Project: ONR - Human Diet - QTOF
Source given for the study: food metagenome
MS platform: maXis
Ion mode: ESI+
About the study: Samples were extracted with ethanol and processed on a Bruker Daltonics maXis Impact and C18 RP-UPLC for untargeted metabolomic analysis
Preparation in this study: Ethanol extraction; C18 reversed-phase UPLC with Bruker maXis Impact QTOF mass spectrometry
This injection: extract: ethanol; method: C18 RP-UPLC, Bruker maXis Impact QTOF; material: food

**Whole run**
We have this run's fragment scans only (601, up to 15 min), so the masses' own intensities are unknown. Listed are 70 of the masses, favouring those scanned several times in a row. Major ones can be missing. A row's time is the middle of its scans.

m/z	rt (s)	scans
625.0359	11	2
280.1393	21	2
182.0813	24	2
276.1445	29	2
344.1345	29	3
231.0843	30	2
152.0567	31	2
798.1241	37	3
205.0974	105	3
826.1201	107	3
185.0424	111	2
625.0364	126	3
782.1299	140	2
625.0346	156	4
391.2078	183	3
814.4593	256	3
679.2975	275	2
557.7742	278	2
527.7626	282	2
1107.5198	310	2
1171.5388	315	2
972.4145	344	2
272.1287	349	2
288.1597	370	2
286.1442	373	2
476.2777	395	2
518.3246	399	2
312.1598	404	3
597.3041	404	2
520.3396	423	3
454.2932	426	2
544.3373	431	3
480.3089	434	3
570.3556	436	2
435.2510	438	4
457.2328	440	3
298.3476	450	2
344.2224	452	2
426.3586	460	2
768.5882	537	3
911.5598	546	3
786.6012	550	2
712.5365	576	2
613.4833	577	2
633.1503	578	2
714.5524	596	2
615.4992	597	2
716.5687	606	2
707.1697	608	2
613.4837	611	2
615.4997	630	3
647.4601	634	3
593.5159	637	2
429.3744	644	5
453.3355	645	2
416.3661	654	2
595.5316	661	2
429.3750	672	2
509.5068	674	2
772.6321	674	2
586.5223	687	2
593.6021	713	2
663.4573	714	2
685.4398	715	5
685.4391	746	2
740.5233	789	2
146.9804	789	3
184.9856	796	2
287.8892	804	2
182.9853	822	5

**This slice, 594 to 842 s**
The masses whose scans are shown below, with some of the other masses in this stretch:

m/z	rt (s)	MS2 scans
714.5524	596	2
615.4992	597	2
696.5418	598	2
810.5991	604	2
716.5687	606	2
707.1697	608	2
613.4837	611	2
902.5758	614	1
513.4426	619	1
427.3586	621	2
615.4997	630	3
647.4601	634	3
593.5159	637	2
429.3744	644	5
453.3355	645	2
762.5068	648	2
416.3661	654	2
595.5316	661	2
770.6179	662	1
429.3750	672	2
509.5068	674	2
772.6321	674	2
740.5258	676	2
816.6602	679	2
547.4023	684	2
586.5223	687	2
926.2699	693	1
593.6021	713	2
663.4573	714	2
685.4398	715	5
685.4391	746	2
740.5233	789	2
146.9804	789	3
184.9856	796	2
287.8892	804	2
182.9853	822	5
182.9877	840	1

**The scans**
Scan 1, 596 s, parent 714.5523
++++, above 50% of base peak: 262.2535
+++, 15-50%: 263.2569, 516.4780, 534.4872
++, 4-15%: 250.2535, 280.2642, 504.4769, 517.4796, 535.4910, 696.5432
Tentatively the lipid HexCer 34:2;O3 (C40H75NO9, [M+H]+). Confidence 0.53.
Peak formulas, by exact mass: 696.5432 C40H74NO8+ (H2O lost) | 534.4872 C34H64NO3+ | 516.4780 C34H62NO2+ | 504.4769 C33H62NO2+ | 280.2642 C18H34NO+ | 262.2535 C18H32N+ | 250.2535 C17H32N+

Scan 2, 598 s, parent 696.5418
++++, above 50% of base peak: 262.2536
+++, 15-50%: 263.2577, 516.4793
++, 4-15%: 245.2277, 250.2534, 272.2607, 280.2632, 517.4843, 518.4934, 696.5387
Comes out with scan 1, and together they fit one molecule, C40H75NO9, as [M+H]+ there and [M+H-H2O]+ here. So this ion is probably C40H74NO8+.
Peak formulas, by exact mass: 696.5387 C40H74NO8+ (precursor) | 518.4934 C34H64NO2+ | 516.4793 C34H62NO2+ | 280.2632 C18H34NO+ | 262.2536 C18H32N+ | 250.2534 C17H32N+

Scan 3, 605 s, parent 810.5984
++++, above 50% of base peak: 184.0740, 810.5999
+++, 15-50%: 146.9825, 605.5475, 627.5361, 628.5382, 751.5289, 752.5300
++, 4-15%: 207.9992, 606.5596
The ion is C44H86NNaO8P+. Confidence 0.95. Likely class: Glycerophospholipids.
Peak formulas, by exact mass: 810.5999 C44H86NNaO8P+ (precursor) | 627.5361 C41H71O4+ | 605.5475 C37H74NaO4+ | 207.9992 C3H8NNaO6P+ | 146.9825 C2H5NaO4P+

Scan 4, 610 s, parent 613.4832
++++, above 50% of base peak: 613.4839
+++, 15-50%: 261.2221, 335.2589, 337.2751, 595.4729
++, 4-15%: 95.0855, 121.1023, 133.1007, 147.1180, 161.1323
Ion C39H65O5+, likely [M+H]+ of C39H64O5; structure open. Confidence 0.94. Likely class: Glycerolipids.
Peak formulas, by exact mass: 613.4839 C39H65O5+ (precursor) | 595.4729 C39H63O4+ (H2O lost) | 337.2751 C21H37O3+ | 335.2589 C21H35O3+ | 261.2221 C18H29O+ | 161.1323 C12H17+ | 133.1007 C10H13+ | 95.0855 C7H11+

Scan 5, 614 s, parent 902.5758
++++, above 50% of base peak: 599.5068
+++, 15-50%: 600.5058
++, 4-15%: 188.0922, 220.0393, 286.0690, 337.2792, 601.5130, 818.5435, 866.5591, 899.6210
The ion is C47H85NO13P+.

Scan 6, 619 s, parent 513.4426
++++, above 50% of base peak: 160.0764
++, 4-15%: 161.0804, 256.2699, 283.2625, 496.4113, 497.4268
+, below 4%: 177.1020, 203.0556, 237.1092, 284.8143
C33H56N2O2, [M+H]+, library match (level 2). SMILES Oc1ccc2[nH]cc(CCNC(=O)CCCCCCCCCCCCCCCCCCCCCC)c2c1 The spectrum does not place double bonds or branches.
Peak formulas, by exact mass: 177.1020 C10H13N2O+ | 160.0764 C10H10NO+

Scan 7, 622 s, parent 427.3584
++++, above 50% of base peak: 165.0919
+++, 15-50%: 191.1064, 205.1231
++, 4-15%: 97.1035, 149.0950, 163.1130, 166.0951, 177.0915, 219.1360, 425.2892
Tentative composition C29H47O2+. This scan alone may not settle the call. Confidence 0.60.
Peak formulas, by exact mass: 205.1231 C13H17O2+ | 191.1064 C12H15O2+ | 177.0915 C11H13O2+ | 165.0919 C10H13O2+

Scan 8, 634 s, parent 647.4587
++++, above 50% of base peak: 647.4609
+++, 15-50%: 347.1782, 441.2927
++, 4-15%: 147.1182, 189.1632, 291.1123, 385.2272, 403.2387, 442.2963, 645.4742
Ion C42H64O3P+, likely [M+H]+ of C42H63O3P; structure open. Confidence 0.91. Likely class: Benzene and substituted derivatives. This scan alone may not settle the call.
Ranked candidates for C42H63O3P [M+H]+: Irgafos 168, CC(C)(C)c1ccc(OP(Oc2ccc(C(C)(C)C)cc2C(C)(C)C)Oc2ccc(C(C)(C)C)cc2C(C)(C)C)c(C(C)(C)C)c1 (15%) | tris(3,5-ditert-butylphenyl) phosphite, CC(C)(C)c1cc(OP(Oc2cc(C(C)(C)C)cc(C(C)(C)C)c2)Oc2cc(C(C)(C)C)cc(C(C)(C)C)c2)cc(C(C)(C)C)c1 (5%) | not listed (80%)
Peak formulas, by exact mass: 647.4609 C42H64O3P+ (precursor) | 403.2387 C24H36O3P+ | 347.1782 C20H28O3P+ | 189.1632 C14H21+

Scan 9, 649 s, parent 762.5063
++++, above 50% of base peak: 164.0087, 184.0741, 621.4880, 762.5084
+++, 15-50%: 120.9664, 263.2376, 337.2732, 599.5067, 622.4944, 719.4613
The ion is C41H74NNaO8P+. Confidence 0.95. Likely class: Glycerophospholipids.
Peak formulas, by exact mass: 762.5084 C41H74NNaO8P+ (precursor) | 719.4613 C39H69NaO8P+ (C2H5N lost) | 337.2732 C21H37O3+ | 263.2376 C18H31O+ | 164.0087 C2H8NNaO4P+

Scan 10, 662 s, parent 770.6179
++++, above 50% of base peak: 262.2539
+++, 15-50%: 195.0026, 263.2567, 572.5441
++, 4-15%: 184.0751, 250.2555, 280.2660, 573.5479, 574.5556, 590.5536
Ion C44H84NO9+, likely [M+H]+ of C44H83NO9; structure open. Confidence 0.87. Likely class: Sphingolipids. This scan alone may not settle the call.
Peak formulas, by exact mass: 574.5556 C38H72NO2+ | 262.2539 C18H32N+ | 184.0751 C12H10NO+

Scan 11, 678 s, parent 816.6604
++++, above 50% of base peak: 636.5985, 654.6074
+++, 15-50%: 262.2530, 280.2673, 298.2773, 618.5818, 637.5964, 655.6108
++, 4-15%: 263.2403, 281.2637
Tentative composition C46H90NO10+. This scan alone may not settle the call.

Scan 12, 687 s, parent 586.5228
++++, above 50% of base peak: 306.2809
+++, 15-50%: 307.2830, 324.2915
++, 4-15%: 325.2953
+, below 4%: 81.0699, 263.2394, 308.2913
Tentative composition C38H68NO3+. This scan alone may not settle the call.

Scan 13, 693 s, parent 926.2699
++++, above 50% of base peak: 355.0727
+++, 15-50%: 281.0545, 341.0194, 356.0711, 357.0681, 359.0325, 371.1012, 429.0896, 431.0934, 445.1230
No formula scored well. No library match.

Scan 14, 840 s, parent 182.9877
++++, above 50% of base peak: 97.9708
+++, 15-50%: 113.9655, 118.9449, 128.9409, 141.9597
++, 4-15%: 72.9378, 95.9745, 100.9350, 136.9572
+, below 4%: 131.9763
Reads as inorganic or metal-containing ion. Confidence 0.80.

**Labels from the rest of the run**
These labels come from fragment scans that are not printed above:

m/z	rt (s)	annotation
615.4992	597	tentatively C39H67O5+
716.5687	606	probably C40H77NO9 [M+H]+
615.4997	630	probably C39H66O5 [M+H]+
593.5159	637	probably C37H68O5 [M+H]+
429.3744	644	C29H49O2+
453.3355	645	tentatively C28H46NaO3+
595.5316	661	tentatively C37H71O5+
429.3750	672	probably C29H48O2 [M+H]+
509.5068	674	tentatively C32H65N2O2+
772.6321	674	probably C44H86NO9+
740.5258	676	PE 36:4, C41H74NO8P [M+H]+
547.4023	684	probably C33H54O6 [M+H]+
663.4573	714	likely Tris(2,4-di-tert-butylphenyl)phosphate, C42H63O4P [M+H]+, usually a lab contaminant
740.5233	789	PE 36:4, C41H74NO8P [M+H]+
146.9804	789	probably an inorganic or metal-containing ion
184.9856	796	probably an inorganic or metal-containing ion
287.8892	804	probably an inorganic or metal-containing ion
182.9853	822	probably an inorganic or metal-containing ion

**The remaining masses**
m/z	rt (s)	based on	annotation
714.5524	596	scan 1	tentatively HexCer 34:2;O3, C40H75NO9 [M+H]+
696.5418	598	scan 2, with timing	probably [M+H-H2O]+ of the molecule that gives 714.5524 (tentatively HexCer 34:2;O3)
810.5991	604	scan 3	C44H86NNaO8P+
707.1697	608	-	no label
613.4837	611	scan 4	probably C39H64O5 [M+H]+
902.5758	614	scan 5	probably C47H85NO13P+
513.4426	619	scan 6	putatively CCCCCCCCCCCCCCCCCCCCCCC(=O)NCCc1c[nH]c2ccc(O)cc12 or an isomer, C33H56N2O2 [M+H]+
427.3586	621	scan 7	tentatively C29H47O2+
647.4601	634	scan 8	probably C42H63O3P [M+H]+
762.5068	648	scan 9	C41H74NNaO8P+
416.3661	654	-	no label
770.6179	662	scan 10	probably C44H83NO9 [M+H]+
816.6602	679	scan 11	tentatively C46H90NO10+
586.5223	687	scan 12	tentatively C38H68NO3+
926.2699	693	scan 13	no label
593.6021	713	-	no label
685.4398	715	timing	probably [M+Na]+ of the molecule that gives 663.4573 (likely Tris(2,4-di-tert-butylphenyl)phosphate), usually a lab contaminant
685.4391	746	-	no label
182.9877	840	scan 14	probably an inorganic or metal-containing ion

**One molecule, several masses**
- At 596 s, 2 masses probably come from one molecule, tentatively HexCer 34:2;O3 (C40H75NO9): 714.5524 [M+H]+ and 696.5418 [M+H-H2O]+.
- At 714 s, 2 masses probably come from one molecule, likely Tris(2,4-di-tert-butylphenyl)phosphate (C42H63O4P), usually a lab contaminant: 663.4573 [M+H]+ and 685.4398 [M+Na]+.